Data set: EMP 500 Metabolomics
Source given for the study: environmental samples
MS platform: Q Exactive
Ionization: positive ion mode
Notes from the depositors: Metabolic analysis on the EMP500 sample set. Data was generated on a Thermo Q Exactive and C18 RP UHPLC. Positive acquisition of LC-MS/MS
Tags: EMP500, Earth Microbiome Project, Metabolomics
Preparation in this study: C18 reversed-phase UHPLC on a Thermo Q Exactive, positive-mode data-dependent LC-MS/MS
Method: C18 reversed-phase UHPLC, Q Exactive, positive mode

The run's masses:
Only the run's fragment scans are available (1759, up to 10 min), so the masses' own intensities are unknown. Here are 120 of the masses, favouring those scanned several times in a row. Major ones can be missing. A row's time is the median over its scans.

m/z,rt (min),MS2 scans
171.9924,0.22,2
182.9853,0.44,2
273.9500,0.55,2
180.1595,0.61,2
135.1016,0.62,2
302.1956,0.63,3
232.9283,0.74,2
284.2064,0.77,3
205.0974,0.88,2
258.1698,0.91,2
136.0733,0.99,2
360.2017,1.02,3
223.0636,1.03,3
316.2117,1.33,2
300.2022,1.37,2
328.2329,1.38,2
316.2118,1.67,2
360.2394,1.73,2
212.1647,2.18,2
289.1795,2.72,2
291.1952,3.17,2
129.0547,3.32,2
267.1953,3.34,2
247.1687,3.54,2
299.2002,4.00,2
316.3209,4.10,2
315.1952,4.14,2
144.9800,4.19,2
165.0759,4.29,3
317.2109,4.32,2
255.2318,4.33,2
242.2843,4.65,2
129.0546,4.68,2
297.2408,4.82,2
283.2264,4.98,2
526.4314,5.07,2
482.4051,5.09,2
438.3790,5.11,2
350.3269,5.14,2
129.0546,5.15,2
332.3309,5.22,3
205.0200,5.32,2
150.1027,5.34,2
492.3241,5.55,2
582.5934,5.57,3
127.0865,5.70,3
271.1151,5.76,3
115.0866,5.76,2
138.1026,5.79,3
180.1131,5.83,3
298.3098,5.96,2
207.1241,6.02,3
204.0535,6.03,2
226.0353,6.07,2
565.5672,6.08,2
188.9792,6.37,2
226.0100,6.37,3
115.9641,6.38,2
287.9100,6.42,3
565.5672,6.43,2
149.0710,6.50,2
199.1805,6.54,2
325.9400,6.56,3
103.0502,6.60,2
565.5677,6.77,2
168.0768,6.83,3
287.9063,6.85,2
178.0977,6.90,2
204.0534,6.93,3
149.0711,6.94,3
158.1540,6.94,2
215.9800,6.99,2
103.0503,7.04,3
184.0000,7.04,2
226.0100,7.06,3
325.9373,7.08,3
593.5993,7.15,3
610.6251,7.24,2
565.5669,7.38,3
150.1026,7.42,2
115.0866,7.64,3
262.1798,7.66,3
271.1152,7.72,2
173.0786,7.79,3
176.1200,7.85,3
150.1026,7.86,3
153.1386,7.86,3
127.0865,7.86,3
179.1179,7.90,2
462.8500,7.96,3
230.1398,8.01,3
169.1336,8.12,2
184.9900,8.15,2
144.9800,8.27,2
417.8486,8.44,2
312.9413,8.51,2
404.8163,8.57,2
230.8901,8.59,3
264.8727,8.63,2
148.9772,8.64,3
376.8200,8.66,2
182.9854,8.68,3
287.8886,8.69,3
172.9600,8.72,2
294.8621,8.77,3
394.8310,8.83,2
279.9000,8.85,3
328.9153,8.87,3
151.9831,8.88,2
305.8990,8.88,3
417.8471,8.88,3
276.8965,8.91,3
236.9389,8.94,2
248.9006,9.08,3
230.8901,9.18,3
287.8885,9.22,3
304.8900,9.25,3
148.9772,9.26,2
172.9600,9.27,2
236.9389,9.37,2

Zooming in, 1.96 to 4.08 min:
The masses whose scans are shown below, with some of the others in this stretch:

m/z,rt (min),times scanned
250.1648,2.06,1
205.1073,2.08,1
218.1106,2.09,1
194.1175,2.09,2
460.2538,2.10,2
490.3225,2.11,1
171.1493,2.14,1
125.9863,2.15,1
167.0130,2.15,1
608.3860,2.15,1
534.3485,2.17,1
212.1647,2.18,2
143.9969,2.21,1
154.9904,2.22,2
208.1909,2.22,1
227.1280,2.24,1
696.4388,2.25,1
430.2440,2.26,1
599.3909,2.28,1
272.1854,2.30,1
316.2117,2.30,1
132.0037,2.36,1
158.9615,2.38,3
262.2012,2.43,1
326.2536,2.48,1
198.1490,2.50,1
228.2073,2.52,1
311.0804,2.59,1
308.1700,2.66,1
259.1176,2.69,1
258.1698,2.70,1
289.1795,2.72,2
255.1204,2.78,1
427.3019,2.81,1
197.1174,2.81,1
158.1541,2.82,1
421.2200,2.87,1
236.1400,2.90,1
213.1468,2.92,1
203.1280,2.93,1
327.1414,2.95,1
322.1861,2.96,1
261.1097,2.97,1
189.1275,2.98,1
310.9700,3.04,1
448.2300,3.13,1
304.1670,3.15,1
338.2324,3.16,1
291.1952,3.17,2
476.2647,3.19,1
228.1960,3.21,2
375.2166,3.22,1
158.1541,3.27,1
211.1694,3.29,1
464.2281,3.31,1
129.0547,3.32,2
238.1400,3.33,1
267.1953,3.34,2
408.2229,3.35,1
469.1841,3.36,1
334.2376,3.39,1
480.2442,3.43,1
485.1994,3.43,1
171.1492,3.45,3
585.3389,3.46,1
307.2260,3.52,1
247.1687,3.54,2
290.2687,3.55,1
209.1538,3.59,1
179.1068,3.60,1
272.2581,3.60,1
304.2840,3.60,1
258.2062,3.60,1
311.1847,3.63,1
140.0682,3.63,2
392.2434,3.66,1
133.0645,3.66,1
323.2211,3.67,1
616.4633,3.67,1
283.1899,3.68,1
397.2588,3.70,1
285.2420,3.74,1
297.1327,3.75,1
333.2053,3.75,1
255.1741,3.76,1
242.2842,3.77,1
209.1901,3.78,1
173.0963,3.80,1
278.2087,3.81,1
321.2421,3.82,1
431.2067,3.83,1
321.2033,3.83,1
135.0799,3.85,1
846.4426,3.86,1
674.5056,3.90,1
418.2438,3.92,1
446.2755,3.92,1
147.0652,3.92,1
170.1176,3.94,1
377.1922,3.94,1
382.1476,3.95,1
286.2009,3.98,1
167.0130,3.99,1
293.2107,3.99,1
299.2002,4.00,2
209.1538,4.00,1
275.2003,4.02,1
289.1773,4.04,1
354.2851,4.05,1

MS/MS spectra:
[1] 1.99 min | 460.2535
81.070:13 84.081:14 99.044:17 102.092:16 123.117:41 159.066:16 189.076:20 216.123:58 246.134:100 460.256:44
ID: Likely formula C22H37NO9 ([M+H]+, ion C22H38NO9+). Estimated probability 0.86.
Candidates for C22H37NO9 [M+H]+, with the chance of each:
  COC(=O)CCC(=O)OC1CC(C)(C)N(CCOC(=O)CCC(=O)OCCO)C(C)(C)C1 (in silico): 20%
  not listed: 80%
Assigned peaks:
  460.256 precursor
  246.134 C11H20NO5+
  216.123 C10H18NO4+
  189.076 C8H13O5+
  159.066 C7H11O4+
  123.117 C9H15+
  102.092 C5H12NO+
  99.044 C5H7O2+
  84.081 C5H10N+
  81.070 C6H9+

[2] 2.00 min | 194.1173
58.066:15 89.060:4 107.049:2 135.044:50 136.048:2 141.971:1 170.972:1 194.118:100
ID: Likely formula C11H16NO2 ([M]+, ion C11H16NO2+). Estimated probability 0.88.
Candidates for C11H16NO2 [M]+, with the chance of each:
  (4-carboxyphenyl)methyl-trimethylazanium, C[N+](C)(C)Cc1ccc(C(=O)O)cc1: 57%
  (3-carboxyphenyl)methyl-trimethylazanium, C[N+](C)(C)Cc1cccc(C(=O)O)c1: 6%
  not listed: 37%
Assigned peaks:
  194.118 precursor
  135.044 C8H7O2+ (C3H9N lost)
  107.049 C7H7O+ (C4H9NO lost)
  58.066 C3H8N+

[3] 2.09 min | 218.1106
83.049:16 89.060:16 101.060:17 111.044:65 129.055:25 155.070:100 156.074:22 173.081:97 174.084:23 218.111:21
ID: [M+H]+ of C10H16O5; best candidate, uncertain: Lactone G (AA-DEG), O=C1CCCCC(=O)OCCOCCO1. What was isolated is the M+1 isotope of that ion. Estimated probability 0.58.

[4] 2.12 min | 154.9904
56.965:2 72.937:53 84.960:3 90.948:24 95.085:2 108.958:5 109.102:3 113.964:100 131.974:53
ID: Reads as inorganic or metal-containing ion. Estimated probability 0.80.

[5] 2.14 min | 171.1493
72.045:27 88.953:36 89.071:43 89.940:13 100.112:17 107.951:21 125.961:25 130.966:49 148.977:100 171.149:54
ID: Ion formula probably C9H19N2O+. Some main peaks are unassigned, so the spectrum may be mixed.

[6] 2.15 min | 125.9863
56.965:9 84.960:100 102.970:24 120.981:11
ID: Reads as calcium adduct ion (CaC3H4NO2+). Estimated probability 0.65.

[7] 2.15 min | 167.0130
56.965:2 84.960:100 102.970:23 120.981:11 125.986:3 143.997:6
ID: Reads as inorganic or metal-containing ion. Estimated probability 0.80.

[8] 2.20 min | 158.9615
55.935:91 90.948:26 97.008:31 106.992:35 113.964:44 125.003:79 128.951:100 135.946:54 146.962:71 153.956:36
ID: Reads as salt cluster ion. Estimated probability 0.80.

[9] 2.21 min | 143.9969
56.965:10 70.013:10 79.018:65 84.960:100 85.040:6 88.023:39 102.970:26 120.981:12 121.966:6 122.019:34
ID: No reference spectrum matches. Formula: undetermined. Low-mass fragments fit 79.018 C5H3O+.

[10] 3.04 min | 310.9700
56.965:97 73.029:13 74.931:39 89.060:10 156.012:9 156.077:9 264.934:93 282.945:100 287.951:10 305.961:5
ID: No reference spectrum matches. Formula: undetermined. Low-mass fragments fit 89.060 C4H9O2+, 73.029 C3H5O2+.

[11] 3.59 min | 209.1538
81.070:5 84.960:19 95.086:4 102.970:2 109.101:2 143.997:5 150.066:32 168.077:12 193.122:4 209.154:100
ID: Composition C13H21O2+; not identified further. A better scan would help confirm this.

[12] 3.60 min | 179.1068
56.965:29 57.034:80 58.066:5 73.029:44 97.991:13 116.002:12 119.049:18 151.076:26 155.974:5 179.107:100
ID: Likely formula C11H14O2 ([M+H]+, ion C11H15O2+). Estimated probability 0.86.
Candidates for C11H14O2 [M+H]+, with the chance of each:
  1-(4-ethoxyphenyl)propan-1-one, CCOc1ccc(C(=O)CC)cc1: 10%
  not listed: 90%
Assigned peaks:
  179.107 precursor
  151.076 C9H11O2+ (C2H4 lost)
  119.049 C8H7O+ (C3H8O lost)
  73.029 C3H5O2+
  57.034 C3H5O+

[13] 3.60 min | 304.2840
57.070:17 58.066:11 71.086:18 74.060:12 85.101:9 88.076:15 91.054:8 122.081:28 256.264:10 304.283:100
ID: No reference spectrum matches. Ranked ion formulas (unconfirmed): C17H38NO3+, score 0.59. Under C17H38NO3+: fragments: 256.264 C16H34NO+, 91.054 C7H7+, 85.101 C6H13+, 71.086 C5H11+, 57.070 C4H9+.

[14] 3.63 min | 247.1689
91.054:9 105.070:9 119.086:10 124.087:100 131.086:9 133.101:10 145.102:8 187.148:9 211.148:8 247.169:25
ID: Ion formula probably C16H23O2+.

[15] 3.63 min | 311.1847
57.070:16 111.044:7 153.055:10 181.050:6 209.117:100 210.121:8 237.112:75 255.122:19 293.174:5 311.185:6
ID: Likely formula C17H26O5 ([M+H]+, ion C17H27O5+). Estimated probability 0.88.
Assigned peaks:
  311.185 precursor
  293.174 C17H25O4+ (H2O lost)
  255.122 C13H19O5+ (C4H8 lost)
  237.112 C13H17O4+ (C4H10O lost)
  209.117 C12H17O3+
  181.050 C9H9O4+
  153.055 C8H9O3+
  111.044 C6H7O2+
  57.070 C4H9+

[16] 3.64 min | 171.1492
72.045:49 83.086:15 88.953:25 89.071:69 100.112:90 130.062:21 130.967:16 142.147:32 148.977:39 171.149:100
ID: Likely formula C9H18N2O ([M+H]+, ion C9H19N2O+). Estimated probability 0.90.
Candidates for C9H18N2O [M+H]+, with the chance of each:
  3-Cyclohexyl-1,1-dimethylurea, CN(C)C(=O)NC1CCCCC1: 33%
  1-Cyclohexyl-3-ethylurea, CCNC(=O)NC1CCCCC1: 4%
  not listed: 63%
Assigned peaks:
  171.149 precursor
  100.112 C6H14N+ (C3H5NO lost)
  89.071 C3H9N2O+ (C6H10 lost)
  83.086 C6H11+ (C3H8N2O lost)
  72.045 C3H6NO+ (C6H13N lost)

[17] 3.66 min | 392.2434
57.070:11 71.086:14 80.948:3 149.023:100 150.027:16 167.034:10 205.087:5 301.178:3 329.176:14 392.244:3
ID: Composition C22H34NO5+; not identified further. A better scan would help confirm this. Estimated probability 0.98.
Assigned peaks:
  392.244 precursor
  329.176 C20H25O4+
  205.087 C12H13O3+
  167.034 C8H7O4+
  149.023 C8H5O3+
  71.086 C5H11+
  57.070 C4H9+

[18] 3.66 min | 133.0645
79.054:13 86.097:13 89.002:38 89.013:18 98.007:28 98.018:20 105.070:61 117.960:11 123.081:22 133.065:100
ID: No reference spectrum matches. Formula: undetermined. Precursor loses CO to 105.070. Low-mass fragments fit 105.070 C8H9+, 86.097 C5H12N+, 79.054 C6H7+. Often a marker: 86.097 (leucine or isoleucine immonium); isomers are possible.

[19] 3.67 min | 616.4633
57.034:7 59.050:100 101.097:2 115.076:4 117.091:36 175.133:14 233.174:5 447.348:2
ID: [M+NH4]+ of C30H62O11, probably PPG (10), CC(O)COC(C)COC(C)COC(C)COC(C)COC(C)COC(C)COC(C)COC(C)COC(C)CO. Estimated probability 0.81.
Candidates for C30H62O11 [M+NH4]+, with the chance of each:
  PPG (10), CC(O)COC(C)COC(C)COC(C)COC(C)COC(C)COC(C)COC(C)COC(C)COC(C)CO: 81%
  CC(O)COC(C)COC(C)COC(C)COC(C)COCC(C)OCC(C)OCC(C)OCC(C)OCC(C)O: 6%
  not listed: 13%
Assigned peaks:
  233.174 C12H25O4+
  175.133 C9H19O3+
  117.091 C6H13O2+
  115.076 C6H11O2+
  59.050 C3H7O+
  57.034 C3H5O+

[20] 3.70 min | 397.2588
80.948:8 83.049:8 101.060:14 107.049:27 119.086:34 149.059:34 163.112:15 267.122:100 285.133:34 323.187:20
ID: [M+H]+ of C22H36O6; best candidate, uncertain: CC(C)(C)c1cc(CCC(=O)OCC(CO)(CO)CO)cc(C(C)(C)C)c1O. Estimated probability 0.70.
Candidates for C22H36O6 [M+H]+, with the chance of each:
  CC(C)(C)c1cc(CCC(=O)OCC(CO)(CO)CO)cc(C(C)(C)C)c1O: 70%
  CC(C)(C)c1cc(CCC(=O)C(O)C(CO)(CO)CO)cc(C(C)(C)C)c1O: 3%
  not listed: 27%
Assigned peaks:
  323.187 C18H27O5+ (C4H10O lost)
  285.133 C14H21O6+
  267.122 C14H19O5+
  163.112 C11H15O+
  149.059 C9H9O2+
  119.086 C9H11+
  107.049 C7H7O+
  101.060 C5H9O2+
  83.049 C5H7O+

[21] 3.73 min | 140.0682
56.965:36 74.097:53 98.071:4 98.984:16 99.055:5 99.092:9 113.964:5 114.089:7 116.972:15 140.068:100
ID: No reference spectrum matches. Formula: undetermined. Low-mass fragments fit 99.055 C4H7N2O+, 98.071 C4H8N3+.

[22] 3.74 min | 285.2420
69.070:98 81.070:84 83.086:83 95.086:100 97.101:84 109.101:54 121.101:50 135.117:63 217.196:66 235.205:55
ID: Composition C17H33O3+; not identified further. Estimated probability 1.00. Likely class: Fatty Acyls.
Assigned peaks:
  235.205 C16H27O+
  217.196 C16H25+
  135.117 C10H15+
  121.101 C9H13+
  109.101 C8H13+
  97.101 C7H13+
  95.086 C7H11+
  83.086 C6H11+
  81.070 C6H9+
  69.070 C5H9+

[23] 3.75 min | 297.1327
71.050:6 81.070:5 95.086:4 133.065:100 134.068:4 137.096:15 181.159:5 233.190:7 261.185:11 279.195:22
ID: Ion formula probably C15H21O6+. Estimated probability 0.71.
Assigned peaks:
  181.159 C12H21O+
  137.096 C9H13O+
  133.065 C9H9O+
  95.086 C7H11+
  81.070 C6H9+
  71.050 C4H7O+

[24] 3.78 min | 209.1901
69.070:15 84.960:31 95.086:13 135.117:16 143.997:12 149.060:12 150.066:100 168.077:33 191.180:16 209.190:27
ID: Composition C14H25O+; not identified further. Some main peaks are unassigned, so the spectrum may be mixed.

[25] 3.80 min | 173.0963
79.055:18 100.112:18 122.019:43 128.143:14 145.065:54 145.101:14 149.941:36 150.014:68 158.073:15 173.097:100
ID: Composition C12H13O+; not identified further.

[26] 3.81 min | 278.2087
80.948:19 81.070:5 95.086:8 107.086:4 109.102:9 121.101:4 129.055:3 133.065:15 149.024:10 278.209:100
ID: Ion formula probably C15H29NNaO2+. Another ion of the same compound would help confirm this.

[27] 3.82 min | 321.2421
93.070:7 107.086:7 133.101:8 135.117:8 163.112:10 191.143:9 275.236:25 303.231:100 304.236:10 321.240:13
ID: Tentatively 12,15-Epoxy-13,14-dimethyloctadeca-12,14,16-trienoic acid, CC=Cc1oc(CCCCCCCCCCC(=O)O)c(C)c1C or a related isomer (C20H32O3, [M+H]+). Estimated probability 0.55.
Assigned peaks:
  321.240 precursor
  303.231 C20H31O2+ (H2O lost)
  275.236 C19H31O+ (CH2O2 lost)
  191.143 C13H19O+
  163.112 C11H15O+
  135.117 C10H15+
  133.101 C10H13+
  107.086 C8H11+
  93.070 C7H9+

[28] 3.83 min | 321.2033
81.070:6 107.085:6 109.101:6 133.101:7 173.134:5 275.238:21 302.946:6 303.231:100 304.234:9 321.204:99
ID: Ion formula probably C17H30NaO4+. Another ion of the same compound would help confirm this. Some main peaks are unassigned, so the spectrum may be mixed.

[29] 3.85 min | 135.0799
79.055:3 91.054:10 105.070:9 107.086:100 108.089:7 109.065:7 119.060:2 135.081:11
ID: Likely formula C9H10O ([M+H]+, ion C9H11O+). Estimated probability 0.88.
Candidates for C9H10O [M+H]+, with the chance of each:
  3,4-Dimethylbenzaldehyde, Cc1ccc(C=O)cc1C: 15%
  2,4-Dimethylbenzaldehyde, Cc1ccc(C=O)c(C)c1: 7%
  3,5-Dimethylbenzaldehyde, Cc1cc(C)cc(C=O)c1: 4%
  not listed: 74%
Assigned peaks:
  135.081 precursor
  109.065 C7H9O+ (C2H2 lost)
  107.086 C8H11+ (CO lost)
  105.070 C8H9+ (CH2O lost)
  91.054 C7H7+ (C2H4O lost)

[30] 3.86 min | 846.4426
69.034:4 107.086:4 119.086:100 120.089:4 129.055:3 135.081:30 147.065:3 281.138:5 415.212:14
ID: Ion formula probably C48H64NO12+. Another ion of the same compound would help confirm this. Estimated probability 0.71.
Assigned peaks:
  415.212 C24H31O6+
  281.138 C15H21O5+
  135.081 C9H11O+
  119.086 C9H11+
  107.086 C8H11+

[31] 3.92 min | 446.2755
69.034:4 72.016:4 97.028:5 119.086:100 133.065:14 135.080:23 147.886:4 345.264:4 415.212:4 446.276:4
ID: Ion formula probably C22H40NO8+. Another ion of the same compound would help confirm this. Estimated probability 0.78.
Assigned peaks:
  446.276 precursor
  135.080 C9H11O+
  133.065 C9H9O+
  119.086 C9H11+
  97.028 C5H5O2+
  69.034 C4H5O+

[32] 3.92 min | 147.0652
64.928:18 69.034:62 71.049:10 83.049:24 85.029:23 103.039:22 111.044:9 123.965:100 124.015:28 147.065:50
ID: Composition C6H11O4+; not identified further.

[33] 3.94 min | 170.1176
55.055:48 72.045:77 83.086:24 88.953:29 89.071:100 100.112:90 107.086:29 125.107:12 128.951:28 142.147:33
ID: Likely formula C9H15NO2 ([M+H]+, ion C9H16NO2+). Estimated probability 0.81.
Assigned peaks:
  107.086 C8H11+ (CH5NO2 lost)
  100.112 C6H14N+ (C3H2O2 lost)
  83.086 C6H11+ (C3H5NO2 lost)
  72.045 C3H6NO+ (C6H10O lost)
  55.055 C4H7+

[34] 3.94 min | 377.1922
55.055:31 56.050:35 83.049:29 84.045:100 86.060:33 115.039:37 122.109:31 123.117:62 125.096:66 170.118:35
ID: Ion formula probably C19H30NaO6+. A better scan would help confirm this. Estimated probability 0.69.
Assigned peaks:
  125.096 C8H13O+
  123.117 C9H15+
  115.039 C5H7O3+
  83.049 C5H7O+
  55.055 C4H7+

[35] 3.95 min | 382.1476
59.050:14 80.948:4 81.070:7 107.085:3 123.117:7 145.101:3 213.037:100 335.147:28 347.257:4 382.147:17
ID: Ion formula probably C16H25NNaO8+. Estimated probability 0.64.
Assigned peaks:
  382.147 precursor
  213.037 C7H10NaO6+
  123.117 C9H15+
  81.070 C6H9+
  59.050 C3H7O+

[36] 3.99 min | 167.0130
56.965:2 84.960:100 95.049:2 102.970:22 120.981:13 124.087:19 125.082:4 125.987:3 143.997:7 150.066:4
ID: Reads as calcium adduct ion (CaC5H7N2O2+). Estimated probability 0.89.

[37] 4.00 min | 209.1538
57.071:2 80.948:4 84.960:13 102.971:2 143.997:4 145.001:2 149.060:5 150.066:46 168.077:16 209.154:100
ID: Composition C13H21O2+; not identified further. A better scan would help confirm this.

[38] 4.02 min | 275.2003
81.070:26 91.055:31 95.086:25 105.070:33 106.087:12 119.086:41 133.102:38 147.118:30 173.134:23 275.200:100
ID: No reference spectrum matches. Formula: undetermined. Low-mass fragments fit 147.118 C11H15+, 133.102 C10H13+, 119.086 C9H11+, 105.070 C8H9+, 95.086 C7H11+, 91.055 C7H7+, 81.070 C6H9+. Often a marker: 91.055 (benzyl or tropylium); isomers are possible.

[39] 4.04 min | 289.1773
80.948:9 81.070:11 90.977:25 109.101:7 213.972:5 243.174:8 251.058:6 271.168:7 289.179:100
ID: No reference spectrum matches. Formula: undetermined. Low-mass fragments fit 109.101 C8H13+, 81.070 C6H9+.

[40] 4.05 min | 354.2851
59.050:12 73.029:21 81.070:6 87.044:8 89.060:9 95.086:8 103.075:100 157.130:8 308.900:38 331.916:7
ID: Likely formula C17H36O6 ([M+NH4]+, ion C17H40NO6+). Estimated probability 0.80.
Candidates for C17H36O6 [M+NH4]+, with the chance of each:
  CCCCCCOCCOCCOCCOCCOCCOC: 15%
  not listed: 85%
Assigned peaks:
  103.075 C5H11O2+
  95.086 C7H11+
  89.060 C4H9O2+
  87.044 C4H7O2+
  81.070 C6H9+
  73.029 C3H5O2+
  59.050 C3H7O+

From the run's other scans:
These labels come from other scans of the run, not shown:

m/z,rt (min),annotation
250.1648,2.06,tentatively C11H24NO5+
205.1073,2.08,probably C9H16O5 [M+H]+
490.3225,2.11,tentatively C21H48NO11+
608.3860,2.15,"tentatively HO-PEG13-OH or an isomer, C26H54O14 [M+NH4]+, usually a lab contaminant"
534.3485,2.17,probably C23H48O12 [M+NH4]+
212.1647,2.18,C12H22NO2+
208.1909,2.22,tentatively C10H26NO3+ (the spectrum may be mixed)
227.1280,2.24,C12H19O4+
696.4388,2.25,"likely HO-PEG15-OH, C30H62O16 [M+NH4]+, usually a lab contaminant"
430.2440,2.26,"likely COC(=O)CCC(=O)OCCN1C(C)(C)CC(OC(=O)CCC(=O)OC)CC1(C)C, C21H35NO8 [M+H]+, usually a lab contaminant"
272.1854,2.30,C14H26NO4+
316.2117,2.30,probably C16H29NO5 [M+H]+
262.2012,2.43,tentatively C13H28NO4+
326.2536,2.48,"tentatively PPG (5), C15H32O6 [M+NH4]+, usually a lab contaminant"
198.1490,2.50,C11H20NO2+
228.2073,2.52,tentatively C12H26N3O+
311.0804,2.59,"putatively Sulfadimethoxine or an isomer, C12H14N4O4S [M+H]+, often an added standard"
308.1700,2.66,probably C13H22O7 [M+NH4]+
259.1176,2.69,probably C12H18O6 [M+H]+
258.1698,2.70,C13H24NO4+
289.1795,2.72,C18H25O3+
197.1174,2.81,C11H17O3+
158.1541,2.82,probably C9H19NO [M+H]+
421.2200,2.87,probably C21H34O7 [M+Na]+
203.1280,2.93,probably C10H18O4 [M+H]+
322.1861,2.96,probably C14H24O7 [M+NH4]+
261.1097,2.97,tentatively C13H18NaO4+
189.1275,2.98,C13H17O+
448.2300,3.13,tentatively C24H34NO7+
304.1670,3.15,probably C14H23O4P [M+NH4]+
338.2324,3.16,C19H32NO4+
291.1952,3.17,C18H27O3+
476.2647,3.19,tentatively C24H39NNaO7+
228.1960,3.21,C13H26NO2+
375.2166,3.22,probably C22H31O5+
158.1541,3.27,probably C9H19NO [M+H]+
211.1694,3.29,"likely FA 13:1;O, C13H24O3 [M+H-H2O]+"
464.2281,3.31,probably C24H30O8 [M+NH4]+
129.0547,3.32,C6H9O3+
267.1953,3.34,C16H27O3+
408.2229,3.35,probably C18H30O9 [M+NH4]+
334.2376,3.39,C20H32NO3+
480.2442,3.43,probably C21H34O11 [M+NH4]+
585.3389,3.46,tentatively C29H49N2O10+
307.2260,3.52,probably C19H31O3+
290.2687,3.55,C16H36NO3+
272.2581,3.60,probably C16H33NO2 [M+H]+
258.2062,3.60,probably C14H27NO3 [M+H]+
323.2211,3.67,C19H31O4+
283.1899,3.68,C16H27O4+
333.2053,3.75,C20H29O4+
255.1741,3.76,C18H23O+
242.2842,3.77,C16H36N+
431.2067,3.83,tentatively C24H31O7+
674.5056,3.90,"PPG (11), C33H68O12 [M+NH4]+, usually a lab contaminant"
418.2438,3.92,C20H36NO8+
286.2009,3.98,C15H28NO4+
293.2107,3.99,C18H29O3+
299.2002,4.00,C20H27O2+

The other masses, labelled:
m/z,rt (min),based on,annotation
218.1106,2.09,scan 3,perhaps an isotope peak of C10H17O5+
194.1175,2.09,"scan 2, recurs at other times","probably C11H16NO2 [M]+ (perhaps background, or a peak's tail)"
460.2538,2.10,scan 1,probably C22H37NO9 [M+H]+
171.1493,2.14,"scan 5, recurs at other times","tentatively C9H19N2O+ (the spectrum may be mixed) (perhaps background, or a peak's tail)"
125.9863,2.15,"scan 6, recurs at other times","probably a calcium adduct ion (perhaps background, or a peak's tail)"
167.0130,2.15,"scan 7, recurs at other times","probably an inorganic or metal-containing ion (perhaps background, or a peak's tail)"
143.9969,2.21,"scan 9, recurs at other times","no label (perhaps background, or a peak's tail)"
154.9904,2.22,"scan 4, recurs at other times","probably an inorganic or metal-containing ion (perhaps background, or a peak's tail)"
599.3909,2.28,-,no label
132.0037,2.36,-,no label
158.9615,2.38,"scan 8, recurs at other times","probably a salt cluster ion (perhaps background, or a peak's tail)"
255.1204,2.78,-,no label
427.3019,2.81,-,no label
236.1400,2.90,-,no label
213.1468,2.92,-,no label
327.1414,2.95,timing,probably [M+Na]+ of the molecule that gives 322.1861 (C14H24O7)
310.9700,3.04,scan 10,no label
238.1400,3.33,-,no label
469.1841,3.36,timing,probably [M+Na]+ of the molecule that gives 464.2281 (C24H30O8)
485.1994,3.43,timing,probably [M+Na]+ of the molecule that gives 480.2442 (C21H34O11)
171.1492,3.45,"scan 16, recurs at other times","probably C9H18N2O [M+H]+ (perhaps background, or a peak's tail)"
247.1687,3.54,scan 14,tentatively C16H23O2+
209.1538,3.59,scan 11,probably C13H21O2+
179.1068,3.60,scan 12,probably C11H14O2 [M+H]+
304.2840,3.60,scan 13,no label
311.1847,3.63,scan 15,probably C17H26O5 [M+H]+
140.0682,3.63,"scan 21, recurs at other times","no label (perhaps background, or a peak's tail)"
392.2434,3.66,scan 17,probably C22H34NO5+
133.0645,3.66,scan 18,no label
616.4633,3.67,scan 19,"likely PPG (10), C30H62O11 [M+NH4]+, usually a lab contaminant"
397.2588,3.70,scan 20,"tentatively CC(C)(C)c1cc(CCC(=O)OCC(CO)(CO)CO)cc(C(C)(C)C)c1O, C22H36O6 [M+H]+, usually a lab contaminant"
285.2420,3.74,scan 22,C17H33O3+
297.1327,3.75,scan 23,tentatively C15H21O6+
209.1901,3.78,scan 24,probably C14H25O+ (the spectrum may be mixed)
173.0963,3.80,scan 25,probably C12H13O+
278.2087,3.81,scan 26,tentatively C15H29NNaO2+
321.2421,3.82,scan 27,"tentatively 12,15-Epoxy-13,14-dimethyloctadeca-12,14,16-trienoic acid or an isomer, C20H32O3 [M+H]+"
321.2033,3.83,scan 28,tentatively C17H30NaO4+ (the spectrum may be mixed)
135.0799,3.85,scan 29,probably C9H10O [M+H]+
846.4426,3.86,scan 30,tentatively C48H64NO12+
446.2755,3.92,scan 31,tentatively C22H40NO8+
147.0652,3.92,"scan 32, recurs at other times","probably C6H11O4+ (perhaps background, or a peak's tail)"
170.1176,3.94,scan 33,probably C9H15NO2 [M+H]+
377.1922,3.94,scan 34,tentatively C19H30NaO6+
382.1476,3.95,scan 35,tentatively C16H25NNaO8+
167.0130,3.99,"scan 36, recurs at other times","probably a calcium adduct ion (perhaps background, or a peak's tail)"
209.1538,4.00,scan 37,probably C13H21O2+
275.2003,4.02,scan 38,no label
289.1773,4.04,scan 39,no label
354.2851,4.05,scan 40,probably C17H36O6 [M+NH4]+

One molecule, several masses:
- At 2.96 min, 2 masses probably come from one molecule, C14H24O7: 322.1861 [M+NH4]+ and 327.1414 [M+Na]+.
- At 3.31 min, 2 masses probably come from one molecule, C24H30O8: 464.2281 [M+NH4]+ and 469.1841 [M+Na]+.
- At 3.43 min, 2 masses probably come from one molecule, C21H34O11: 480.2442 [M+NH4]+ and 485.1994 [M+Na]+.